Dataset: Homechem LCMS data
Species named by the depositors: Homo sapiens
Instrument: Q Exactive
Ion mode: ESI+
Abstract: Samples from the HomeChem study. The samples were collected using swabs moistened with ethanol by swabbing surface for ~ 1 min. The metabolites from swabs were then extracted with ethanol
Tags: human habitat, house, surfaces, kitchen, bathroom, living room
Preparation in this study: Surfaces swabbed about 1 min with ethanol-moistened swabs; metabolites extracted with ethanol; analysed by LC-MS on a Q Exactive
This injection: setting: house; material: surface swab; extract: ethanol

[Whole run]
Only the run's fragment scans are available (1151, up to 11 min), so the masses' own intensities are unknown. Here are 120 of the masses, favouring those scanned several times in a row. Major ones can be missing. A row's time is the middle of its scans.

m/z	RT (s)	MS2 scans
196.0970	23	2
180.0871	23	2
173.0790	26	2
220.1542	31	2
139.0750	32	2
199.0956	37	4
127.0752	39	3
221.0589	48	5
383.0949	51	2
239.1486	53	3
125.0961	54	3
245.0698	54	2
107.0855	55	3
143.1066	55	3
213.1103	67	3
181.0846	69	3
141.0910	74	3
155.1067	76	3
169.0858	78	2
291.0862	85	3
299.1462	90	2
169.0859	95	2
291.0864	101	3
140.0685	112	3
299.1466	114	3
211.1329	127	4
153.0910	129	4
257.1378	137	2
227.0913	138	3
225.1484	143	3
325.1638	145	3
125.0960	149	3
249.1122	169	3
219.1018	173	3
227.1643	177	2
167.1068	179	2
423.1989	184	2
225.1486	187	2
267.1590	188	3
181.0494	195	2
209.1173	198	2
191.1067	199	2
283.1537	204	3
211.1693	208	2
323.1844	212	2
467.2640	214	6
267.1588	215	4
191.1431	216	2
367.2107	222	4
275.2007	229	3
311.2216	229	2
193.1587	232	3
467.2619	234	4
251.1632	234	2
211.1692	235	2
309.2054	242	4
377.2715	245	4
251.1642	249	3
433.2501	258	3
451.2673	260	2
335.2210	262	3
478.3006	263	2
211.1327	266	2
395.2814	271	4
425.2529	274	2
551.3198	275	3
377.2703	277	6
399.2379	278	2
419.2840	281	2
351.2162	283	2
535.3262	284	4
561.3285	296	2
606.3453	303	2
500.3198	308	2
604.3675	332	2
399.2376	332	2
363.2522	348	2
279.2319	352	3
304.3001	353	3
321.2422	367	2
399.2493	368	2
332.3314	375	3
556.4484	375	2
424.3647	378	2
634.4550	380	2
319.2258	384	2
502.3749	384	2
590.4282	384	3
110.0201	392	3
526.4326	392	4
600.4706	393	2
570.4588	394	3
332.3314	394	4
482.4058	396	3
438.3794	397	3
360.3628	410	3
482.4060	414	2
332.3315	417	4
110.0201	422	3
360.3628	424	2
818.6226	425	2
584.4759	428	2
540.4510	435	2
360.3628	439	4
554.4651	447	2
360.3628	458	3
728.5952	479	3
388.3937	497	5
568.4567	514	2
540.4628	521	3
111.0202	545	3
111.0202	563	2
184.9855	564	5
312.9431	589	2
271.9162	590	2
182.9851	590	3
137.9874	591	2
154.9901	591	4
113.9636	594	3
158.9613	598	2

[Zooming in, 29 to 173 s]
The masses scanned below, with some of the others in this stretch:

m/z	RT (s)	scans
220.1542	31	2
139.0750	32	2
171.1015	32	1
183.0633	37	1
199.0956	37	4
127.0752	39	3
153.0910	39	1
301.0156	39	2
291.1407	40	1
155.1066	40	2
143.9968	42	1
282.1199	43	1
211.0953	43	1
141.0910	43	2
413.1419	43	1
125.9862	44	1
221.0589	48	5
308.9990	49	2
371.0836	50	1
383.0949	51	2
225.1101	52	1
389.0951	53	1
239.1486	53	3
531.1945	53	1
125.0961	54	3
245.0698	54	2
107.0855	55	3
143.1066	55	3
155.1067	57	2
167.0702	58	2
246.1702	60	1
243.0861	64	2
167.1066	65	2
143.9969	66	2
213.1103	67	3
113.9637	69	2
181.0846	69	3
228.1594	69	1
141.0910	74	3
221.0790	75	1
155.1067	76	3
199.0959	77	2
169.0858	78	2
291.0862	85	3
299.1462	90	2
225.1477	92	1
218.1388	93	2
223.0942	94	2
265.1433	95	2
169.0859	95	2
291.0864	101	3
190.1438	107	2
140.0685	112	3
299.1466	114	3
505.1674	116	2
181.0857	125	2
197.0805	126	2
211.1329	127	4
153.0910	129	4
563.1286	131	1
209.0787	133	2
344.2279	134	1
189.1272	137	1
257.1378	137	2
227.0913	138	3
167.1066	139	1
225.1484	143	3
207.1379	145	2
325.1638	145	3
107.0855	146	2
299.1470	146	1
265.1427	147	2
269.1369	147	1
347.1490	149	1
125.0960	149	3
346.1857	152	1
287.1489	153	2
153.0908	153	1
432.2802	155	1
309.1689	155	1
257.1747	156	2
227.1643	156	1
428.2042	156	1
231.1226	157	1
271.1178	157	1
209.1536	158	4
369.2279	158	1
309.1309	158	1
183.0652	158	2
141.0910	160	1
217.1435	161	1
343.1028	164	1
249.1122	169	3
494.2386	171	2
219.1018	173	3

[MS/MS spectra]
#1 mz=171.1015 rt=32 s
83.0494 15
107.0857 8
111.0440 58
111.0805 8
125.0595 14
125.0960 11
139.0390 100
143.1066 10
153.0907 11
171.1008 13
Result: Ion C9H15O3+, likely [M+H]+ of C9H14O3; structure open.
Peak assignments: m/z 83.0494 C5H7O+; m/z 107.0857 C8H11+; m/z 111.0440 C6H7O2+; m/z 111.0805 C7H11O+; m/z 125.0595 C7H9O2+; m/z 125.0960 C8H13O+; m/z 143.1066 C8H15O2+; m/z 153.0907 C9H13O2+; m/z 171.1008 precursor

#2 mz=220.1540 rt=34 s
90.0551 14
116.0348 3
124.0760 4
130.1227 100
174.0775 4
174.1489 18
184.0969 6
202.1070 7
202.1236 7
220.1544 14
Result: Ion C10H22NO4+, likely [M+H]+ of C10H21NO4; structure open. Likely class: Carboxylic acids and derivatives.
Chance of each structure for C10H21NO4 [M+H]+: 0.13 CC(C)CC(C(=O)O)N(CCO)CCO (in silico); 0.04 CCC(C)C(C(=O)O)N(CCO)CCO (in silico); 0.83 something else
Peak assignments: m/z 90.0551 C3H8NO2+; m/z 124.0760 C7H10NO+; m/z 130.1227 C7H16NO+; m/z 174.1489 C9H20NO2+; m/z 220.1544 precursor

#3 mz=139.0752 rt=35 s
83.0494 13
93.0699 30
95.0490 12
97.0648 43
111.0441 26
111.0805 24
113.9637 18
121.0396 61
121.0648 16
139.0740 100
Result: The ion is C8H11O2+.
Peak assignments: m/z 83.0494 C5H7O+; m/z 93.0699 C7H9+; m/z 95.0490 C6H7O+; m/z 97.0648 C6H9O+; m/z 111.0441 C6H7O2+; m/z 111.0805 C7H11O+; m/z 121.0648 C8H9O+; m/z 139.0740 precursor

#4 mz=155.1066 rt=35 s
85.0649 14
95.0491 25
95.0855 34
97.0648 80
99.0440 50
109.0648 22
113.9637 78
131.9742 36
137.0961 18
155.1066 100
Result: Ion C9H15O2+, likely [M+H]+ of C9H14O2; structure open.
Peak assignments: m/z 85.0649 C5H9O+; m/z 95.0491 C6H7O+; m/z 95.0855 C7H11+; m/z 97.0648 C6H9O+; m/z 99.0440 C5H7O2+; m/z 109.0648 C7H9O+; m/z 137.0961 C9H13O+; m/z 155.1066 precursor

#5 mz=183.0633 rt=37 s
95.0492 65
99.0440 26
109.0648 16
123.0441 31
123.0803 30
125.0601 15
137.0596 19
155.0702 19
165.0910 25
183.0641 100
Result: Low-mass fragments fit 155.0702 C8H11O3+, 123.0803 C8H11O+, 123.0441 C7H7O2+, 109.0648 C7H9O+, 99.0440 C5H7O2+.

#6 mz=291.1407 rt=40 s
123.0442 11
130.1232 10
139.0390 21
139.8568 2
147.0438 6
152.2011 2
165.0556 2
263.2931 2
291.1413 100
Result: Ion C11H24NaO7+, likely [M+Na]+ of C11H24O7; structure open. Another ion of the same compound would help confirm this.
Peak assignments: m/z 123.0442 C7H7O2+; m/z 139.0390 C7H7O3+; m/z 291.1413 precursor

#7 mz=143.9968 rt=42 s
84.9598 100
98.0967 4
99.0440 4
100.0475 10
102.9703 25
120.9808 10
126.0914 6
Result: Likely inorganic or metal-containing ion.

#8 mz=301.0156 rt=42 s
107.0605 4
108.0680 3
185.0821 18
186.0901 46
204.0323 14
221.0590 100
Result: Losses from the precursor: SO3 to 221.0590. Candidate ion formulas, none certain: C10H10ClN4O3S+, score 0.32.

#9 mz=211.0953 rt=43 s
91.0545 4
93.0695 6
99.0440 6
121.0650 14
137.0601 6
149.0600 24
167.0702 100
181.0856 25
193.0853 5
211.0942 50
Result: Ion formula probably C11H15O4+. A better scan would help confirm this.
Peak assignments: m/z 91.0545 C7H7+; m/z 93.0695 C7H9+; m/z 99.0440 C5H7O2+; m/z 121.0650 C8H9O+; m/z 137.0601 C8H9O2+; m/z 149.0600 C9H9O2+; m/z 167.0702 C9H11O3+; m/z 181.0856 C10H13O3+; m/z 193.0853 C11H13O3+; m/z 211.0942 precursor

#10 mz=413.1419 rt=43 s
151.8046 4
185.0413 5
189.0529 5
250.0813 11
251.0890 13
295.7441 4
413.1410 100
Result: [M+Na]+ of C17H26O10; a weak lead is COc1cc(CC(O)CO)cc(OC)c1OC1OC(CO)C(O)C(O)C1O or something close to it.
Peak assignments: m/z 185.0413 C6H10NaO5+; m/z 189.0529 C9H10NaO3+; m/z 250.0813 C11H15NaO5+•; m/z 251.0890 C11H16NaO5+; m/z 413.1410 precursor

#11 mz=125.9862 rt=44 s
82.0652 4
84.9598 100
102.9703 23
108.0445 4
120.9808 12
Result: Reads as calcium adduct ion (CaC3H4NO2+).

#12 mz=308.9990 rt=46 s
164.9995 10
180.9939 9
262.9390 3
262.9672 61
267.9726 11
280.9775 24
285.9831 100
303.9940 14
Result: Likely inorganic or metal-containing ion.

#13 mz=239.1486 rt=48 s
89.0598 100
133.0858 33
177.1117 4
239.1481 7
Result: Likely pentaethylene glycol, OCCOCCOCCOCCOCCO (C10H22O6, [M+H]+). Likely class: Organooxygen compounds.
Chance of each structure for C10H22O6 [M+H]+: 0.89 pentaethylene glycol, OCCOCCOCCOCCOCCO; 0.11 something else
Peak assignments: m/z 89.0598 C4H9O2+ (piece *CCOCCO); m/z 133.0858 C6H13O3+ (piece *CCOCCOCCO); m/z 177.1117 C8H17O4+ (piece *CCOCCOCCOCCO); m/z 239.1481 precursor

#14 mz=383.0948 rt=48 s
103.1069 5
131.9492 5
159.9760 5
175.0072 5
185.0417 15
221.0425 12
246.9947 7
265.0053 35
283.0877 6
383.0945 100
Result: Ion formula probably C15H20NaO10+. A better scan would help confirm this.

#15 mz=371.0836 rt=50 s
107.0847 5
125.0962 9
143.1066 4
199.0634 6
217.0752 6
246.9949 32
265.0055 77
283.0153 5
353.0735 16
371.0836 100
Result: Losses from the precursor: H2O to 353.0735. Candidate ion formulas, none certain: C19H13F2N2O4+, score 0.67. Top candidate: [M+H]+ of C19H12F2N2O4. Assuming C19H13F2N2O4+: assigned product ions: 353.0735 C19H11F2N2O3+, 217.0752 C15H9N2+.

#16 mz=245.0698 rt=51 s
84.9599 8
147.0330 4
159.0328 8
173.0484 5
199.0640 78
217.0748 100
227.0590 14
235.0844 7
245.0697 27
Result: Likely metal adduct ion.

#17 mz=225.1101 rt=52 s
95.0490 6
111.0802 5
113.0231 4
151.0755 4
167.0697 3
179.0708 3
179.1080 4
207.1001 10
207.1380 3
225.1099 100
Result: Ion formula probably C10H18NaO4+.
Peak assignments: m/z 95.0490 C6H7O+; m/z 111.0802 C7H11O+; m/z 113.0231 C5H5O3+; m/z 151.0755 C9H11O2+; m/z 207.1001 C10H16NaO3+; m/z 225.1099 precursor

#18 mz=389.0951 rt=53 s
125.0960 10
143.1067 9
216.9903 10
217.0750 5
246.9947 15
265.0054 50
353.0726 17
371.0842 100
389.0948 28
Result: Losses from the precursor: H2O to 371.0842, 2 H2O to 353.0726. Low-mass fragments fit 143.1067 C8H15O2+, 125.0960 C8H13O+. Candidate ion formulas, none certain: C14H21N4O5S2+, score 0.21.

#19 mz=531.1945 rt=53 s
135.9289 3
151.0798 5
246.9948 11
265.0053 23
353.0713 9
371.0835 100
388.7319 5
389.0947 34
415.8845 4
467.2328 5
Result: Candidate ion formulas, none certain: C30H31N2O5S+, score 0.14.

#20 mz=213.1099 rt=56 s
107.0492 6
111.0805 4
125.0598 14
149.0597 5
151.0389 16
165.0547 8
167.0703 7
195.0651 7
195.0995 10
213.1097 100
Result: Ion formula probably C9H18NaO4+. A better scan would help confirm this.

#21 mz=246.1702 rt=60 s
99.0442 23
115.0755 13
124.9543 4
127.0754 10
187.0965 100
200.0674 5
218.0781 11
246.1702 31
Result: Ion C12H24NO4+, likely [M]+ of C12H24NO4; structure open. Likely class: Organonitrogen compounds.
Peak assignments: m/z 99.0442 C5H7O2+; m/z 115.0755 C6H11O2+; m/z 127.0754 C7H11O2+; m/z 187.0965 C9H15O4+; m/z 246.1702 precursor

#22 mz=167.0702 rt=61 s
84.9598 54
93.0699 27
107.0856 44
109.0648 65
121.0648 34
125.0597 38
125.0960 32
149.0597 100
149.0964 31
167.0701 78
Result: Ion C9H11O3+, likely [M+H]+ of C9H10O3; structure open.
Peak assignments: m/z 93.0699 C7H9+; m/z 109.0648 C7H9O+; m/z 121.0648 C8H9O+; m/z 125.0597 C7H9O2+; m/z 149.0597 C9H9O2+; m/z 167.0701 precursor

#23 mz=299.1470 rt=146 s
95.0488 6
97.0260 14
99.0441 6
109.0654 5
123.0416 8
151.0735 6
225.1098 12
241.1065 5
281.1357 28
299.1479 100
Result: Ion formula probably C13H24NaO6+.
Peak assignments: m/z 95.0488 C6H7O+; m/z 97.0260 C3H6NaO2+; m/z 99.0441 C5H7O2+; m/z 109.0654 C7H9O+; m/z 123.0416 C5H8NaO2+; m/z 151.0735 C7H12NaO2+; m/z 225.1098 C10H18NaO4+; m/z 281.1357 C13H22NaO5+; m/z 299.1479 precursor

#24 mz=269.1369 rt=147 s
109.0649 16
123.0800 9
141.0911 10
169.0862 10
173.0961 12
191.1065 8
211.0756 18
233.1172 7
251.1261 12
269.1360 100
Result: Losses from the precursor: H2O to 251.1261, C6H10O4 to 123.0800. Low-mass fragments fit 141.0911 C8H13O2+, 109.0649 C7H9O+.

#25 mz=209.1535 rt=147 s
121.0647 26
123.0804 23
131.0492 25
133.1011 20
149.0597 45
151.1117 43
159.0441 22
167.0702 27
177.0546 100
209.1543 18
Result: The ion is C13H21O2+.

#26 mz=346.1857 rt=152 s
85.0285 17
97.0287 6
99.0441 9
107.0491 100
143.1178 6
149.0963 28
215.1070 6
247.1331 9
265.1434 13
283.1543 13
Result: [M+NH4]+ of C16H24O7; a weak lead is Rhododendrin, CC(CCc1ccc(O)cc1)OC1OC(CO)C(O)C(O)C1O or something close to it.
Peak assignments: m/z 85.0285 C4H5O2+; m/z 97.0287 C5H5O2+; m/z 99.0441 C5H7O2+; m/z 107.0491 C7H7O+; m/z 149.0963 C10H13O+; m/z 215.1070 C14H15O2+; m/z 247.1331 C15H19O3+; m/z 265.1434 C15H21O4+; m/z 283.1543 C15H23O5+

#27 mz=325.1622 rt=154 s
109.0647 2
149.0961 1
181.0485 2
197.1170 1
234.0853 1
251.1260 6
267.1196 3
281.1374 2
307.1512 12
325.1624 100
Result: Ion formula probably C15H26NaO6+.
Chance of each structure for C15H26O6 [M+Na]+: 0.10 CC(=O)CC1OCC(CC2OC2C(C)C(C)O)C(O)C1O; 0.90 something else
Peak assignments: m/z 109.0647 C7H9O+; m/z 149.0961 C10H13O+; m/z 197.1170 C11H17O3+; m/z 251.1260 C12H20NaO4+; m/z 267.1196 C12H20NaO5+; m/z 307.1512 C15H24NaO5+; m/z 325.1624 precursor

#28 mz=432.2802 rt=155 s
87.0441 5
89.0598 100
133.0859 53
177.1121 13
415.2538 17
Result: Likely Nonaethylene glycol, OCCOCCOCCOCCOCCOCCOCCOCCOCCO (C18H38O10, [M+NH4]+). Likely class: Organooxygen compounds.
Chance of each structure for C18H38O10 [M+NH4]+: 0.88 Nonaethylene glycol, OCCOCCOCCOCCOCCOCCOCCOCCOCCO; 0.12 something else
Peak assignments: m/z 87.0441 C4H7O2+; m/z 89.0598 C4H9O2+ (piece *CCOCCO); m/z 133.0859 C6H13O3+ (piece *CCOCCOCCO); m/z 177.1121 C8H17O4+ (piece *CCOCCOCCOCCO); m/z 415.2538 C18H39O10+

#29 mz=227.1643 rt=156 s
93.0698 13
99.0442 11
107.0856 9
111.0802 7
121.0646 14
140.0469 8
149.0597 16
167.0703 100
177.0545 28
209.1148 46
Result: The ion is C13H23O3+. A better scan would help confirm this. Some main peaks are unassigned, so the spectrum may be mixed.

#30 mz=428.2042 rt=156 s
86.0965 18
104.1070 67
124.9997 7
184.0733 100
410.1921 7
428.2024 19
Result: Probably LPC 9:1;O2, C17H34NO9P, as [M+H]+.
Peak assignments: m/z 86.0965 C5H12N+; m/z 104.1070 C5H14NO+; m/z 124.9997 C2H6O4P+; m/z 184.0733 C5H15NO4P+; m/z 410.1921 C17H33NO8P+; m/z 428.2024 precursor

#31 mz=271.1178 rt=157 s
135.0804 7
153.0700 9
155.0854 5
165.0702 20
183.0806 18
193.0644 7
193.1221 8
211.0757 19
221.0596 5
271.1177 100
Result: Ion formula probably C13H19O6+. Another ion of the same compound would help confirm this.

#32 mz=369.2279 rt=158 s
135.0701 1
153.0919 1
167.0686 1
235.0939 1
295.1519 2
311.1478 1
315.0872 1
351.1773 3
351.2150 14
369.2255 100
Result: Ion formula probably C20H33O6+. A better scan would help confirm this.
Chance of each structure for C20H32O6 [M+H]+: 0.15 Picronolide, CCC1OC(=O)C(C)C(=O)C(C)C(O)C(C)CC(C)C(=O)C=CC1(C)O; 0.07 CCC1OC(=O)C(C)C(=O)C(C)C(O)C(C)(O)CC(C)C(=O)C=CC1C; 0.06 CCC1OC(=O)C(C)C(=O)C(C)C2OC(O)(C=CC1(C)O)C(C)CC2C; 0.72 something else
Peak assignments: m/z 153.0919 C9H13O2+; m/z 311.1478 C16H23O6+; m/z 351.2150 C20H31O5+; m/z 369.2255 precursor

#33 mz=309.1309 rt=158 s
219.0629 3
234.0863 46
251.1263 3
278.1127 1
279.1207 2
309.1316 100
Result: Tentatively COc1cc(CCCO)cc(OC)c1OC(CO)CO (C14H22O6, [M+Na]+). Likely class: Benzene and substituted derivatives.
Chance of each structure for C14H22O6 [M+Na]+: 0.51 COc1cc(CCCO)cc(OC)c1OC(CO)CO; 0.49 something else
Peak assignments: m/z 219.0629 C10H12NaO4+; m/z 234.0863 C11H15NaO4+•; m/z 251.1263 C12H20NaO4+; m/z 309.1316 precursor

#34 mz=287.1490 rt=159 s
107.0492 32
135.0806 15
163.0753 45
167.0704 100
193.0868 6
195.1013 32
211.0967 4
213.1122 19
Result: Tentatively COc1cc(CCCO)cc(OC)c1OC(CO)CO (C14H22O6, [M+H]+). Likely class: Benzene and substituted derivatives.
Chance of each structure for C14H22O6 [M+H]+: 0.68 COc1cc(CCCO)cc(OC)c1OC(CO)CO; 0.32 something else
Peak assignments: m/z 107.0492 C7H7O+; m/z 135.0806 C9H11O+; m/z 167.0704 C9H11O3+; m/z 193.0868 C11H13O3+; m/z 195.1013 C11H15O3+; m/z 213.1122 C11H17O4+

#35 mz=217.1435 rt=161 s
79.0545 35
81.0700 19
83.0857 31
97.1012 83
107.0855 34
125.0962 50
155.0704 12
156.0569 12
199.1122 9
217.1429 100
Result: Tentatively the lipid MG 8:0;O (C11H22O5, [M+H-H2O]+).
Peak assignments: m/z 79.0545 C6H7+; m/z 81.0700 C6H9+; m/z 83.0857 C6H11+; m/z 97.1012 C7H13+; m/z 107.0855 C8H11+; m/z 125.0962 C8H13O+; m/z 155.0704 C8H11O3+; m/z 217.1429 precursor

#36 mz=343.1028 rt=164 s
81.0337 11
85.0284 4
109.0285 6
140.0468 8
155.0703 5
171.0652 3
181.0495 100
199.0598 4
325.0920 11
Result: [M+H-H2O]+ of C15H20O10; a weak lead is COc1cc(C(=O)OCC2OC(O)C(O)C(O)C2O)cc(OC)c1O or something close to it. Likely class: Tannins.
Peak assignments: m/z 81.0337 C5H5O+; m/z 109.0285 C6H5O2+; m/z 155.0703 C8H11O3+; m/z 181.0495 C9H9O4+; m/z 325.0920 C15H17O8+

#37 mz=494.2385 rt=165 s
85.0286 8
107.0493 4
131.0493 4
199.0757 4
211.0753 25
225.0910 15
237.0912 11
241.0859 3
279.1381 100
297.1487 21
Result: Ion C25H36NO9+, likely [M+NH4]+ of C25H32O9; structure open. Some main peaks are unassigned, so the spectrum may be mixed.

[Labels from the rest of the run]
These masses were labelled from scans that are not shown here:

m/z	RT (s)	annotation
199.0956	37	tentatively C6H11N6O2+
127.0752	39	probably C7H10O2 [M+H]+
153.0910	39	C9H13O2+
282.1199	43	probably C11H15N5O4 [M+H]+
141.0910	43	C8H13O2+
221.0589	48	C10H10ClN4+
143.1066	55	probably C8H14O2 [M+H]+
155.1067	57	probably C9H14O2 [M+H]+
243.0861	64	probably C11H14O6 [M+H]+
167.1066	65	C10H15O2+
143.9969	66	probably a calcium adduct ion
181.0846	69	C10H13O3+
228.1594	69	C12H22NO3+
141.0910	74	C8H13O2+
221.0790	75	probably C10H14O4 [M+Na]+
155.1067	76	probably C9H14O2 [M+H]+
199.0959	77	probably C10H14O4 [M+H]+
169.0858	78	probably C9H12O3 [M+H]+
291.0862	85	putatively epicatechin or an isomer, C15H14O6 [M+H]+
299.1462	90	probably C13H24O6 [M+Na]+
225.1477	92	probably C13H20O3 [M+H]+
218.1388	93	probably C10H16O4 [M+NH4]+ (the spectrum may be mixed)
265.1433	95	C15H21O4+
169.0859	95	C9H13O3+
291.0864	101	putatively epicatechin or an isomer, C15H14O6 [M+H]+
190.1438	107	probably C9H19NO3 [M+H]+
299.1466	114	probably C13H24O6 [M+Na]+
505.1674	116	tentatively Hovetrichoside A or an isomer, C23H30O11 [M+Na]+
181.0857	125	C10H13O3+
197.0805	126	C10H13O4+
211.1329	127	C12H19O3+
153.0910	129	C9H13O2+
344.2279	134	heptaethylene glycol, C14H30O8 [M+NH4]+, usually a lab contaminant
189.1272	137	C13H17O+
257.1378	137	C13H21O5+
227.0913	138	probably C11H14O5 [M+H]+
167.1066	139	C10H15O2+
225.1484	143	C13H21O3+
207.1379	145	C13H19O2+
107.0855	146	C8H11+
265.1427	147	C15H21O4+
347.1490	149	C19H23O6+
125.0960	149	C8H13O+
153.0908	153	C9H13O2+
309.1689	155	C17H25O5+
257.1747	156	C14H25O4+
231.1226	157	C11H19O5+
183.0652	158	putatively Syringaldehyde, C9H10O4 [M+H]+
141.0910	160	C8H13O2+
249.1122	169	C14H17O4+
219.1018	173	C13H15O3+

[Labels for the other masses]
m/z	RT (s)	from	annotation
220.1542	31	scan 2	probably C10H21NO4 [M+H]+
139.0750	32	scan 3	C8H11O2+
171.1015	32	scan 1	probably C9H14O3 [M+H]+
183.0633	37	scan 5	unknown
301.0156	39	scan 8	unknown
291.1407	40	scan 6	probably C11H24O7 [M+Na]+
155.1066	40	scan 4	probably C9H14O2 [M+H]+
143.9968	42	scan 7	probably an inorganic or metal-containing ion
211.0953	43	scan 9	tentatively C11H15O4+
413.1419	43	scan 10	tentatively COc1cc(CC(O)CO)cc(OC)c1OC1OC(CO)C(O)C(O)C1O or an isomer, C17H26O10 [M+Na]+
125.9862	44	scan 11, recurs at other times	probably a calcium adduct ion (perhaps background, or a peak's tail)
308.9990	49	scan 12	probably an inorganic or metal-containing ion
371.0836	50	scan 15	unknown
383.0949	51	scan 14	tentatively C15H20NaO10+
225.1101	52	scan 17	tentatively C10H18NaO4+
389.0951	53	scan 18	unknown
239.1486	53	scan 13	likely pentaethylene glycol, C10H22O6 [M+H]+, usually a lab contaminant
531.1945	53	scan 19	unknown
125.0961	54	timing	probably [M+H-H2O]+ of the molecule that gives 143.1066 (C8H14O2)
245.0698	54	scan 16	probably a metal adduct ion
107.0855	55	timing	probably [M+H-2H2O]+ of the molecule that gives 143.1066 (C8H14O2)
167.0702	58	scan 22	probably C9H10O3 [M+H]+
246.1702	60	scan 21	probably C12H24NO4 [M]+
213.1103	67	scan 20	tentatively C9H18NaO4+
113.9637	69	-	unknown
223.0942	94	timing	probably [M+Na]+ of the molecule that gives 218.1388 (C10H16O4)
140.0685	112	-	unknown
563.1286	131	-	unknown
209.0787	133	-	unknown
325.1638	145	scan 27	tentatively C15H26NaO6+
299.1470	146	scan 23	tentatively C13H24NaO6+
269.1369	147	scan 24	unknown
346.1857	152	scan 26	tentatively Rhododendrin or an isomer, C16H24O7 [M+NH4]+
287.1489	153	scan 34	tentatively COc1cc(CCCO)cc(OC)c1OC(CO)CO, C14H22O6 [M+H]+
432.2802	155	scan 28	likely Nonaethylene glycol, C18H38O10 [M+NH4]+, usually a lab contaminant
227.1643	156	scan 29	probably C13H23O3+ (the spectrum may be mixed)
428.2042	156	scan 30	likely LPC 9:1;O2, C17H34NO9P [M+H]+
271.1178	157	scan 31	tentatively C13H19O6+
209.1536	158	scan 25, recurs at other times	probably C13H21O2+ (perhaps background, or a peak's tail)
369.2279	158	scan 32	tentatively C20H33O6+
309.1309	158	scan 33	tentatively COc1cc(CCCO)cc(OC)c1OC(CO)CO, C14H22O6 [M+Na]+
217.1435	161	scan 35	tentatively MG 8:0;O, C11H22O5 [M+H-H2O]+
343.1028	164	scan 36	tentatively COc1cc(C(=O)OCC2OC(O)C(O)C(O)C2O)cc(OC)c1O or an isomer, C15H20O10 [M+H-H2O]+
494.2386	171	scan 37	probably C25H32O9 [M+NH4]+ (the spectrum may be mixed)

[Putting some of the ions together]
- At 55 s, 3 masses probably come from one molecule, C8H14O2: 143.1066 [M+H]+, 125.0961 [M+H-H2O]+ and 107.0855 [M+H-2H2O]+.
- At 93 s, 2 masses probably come from one molecule, C10H16O4: 218.1388 [M+NH4]+ and 223.0942 [M+Na]+.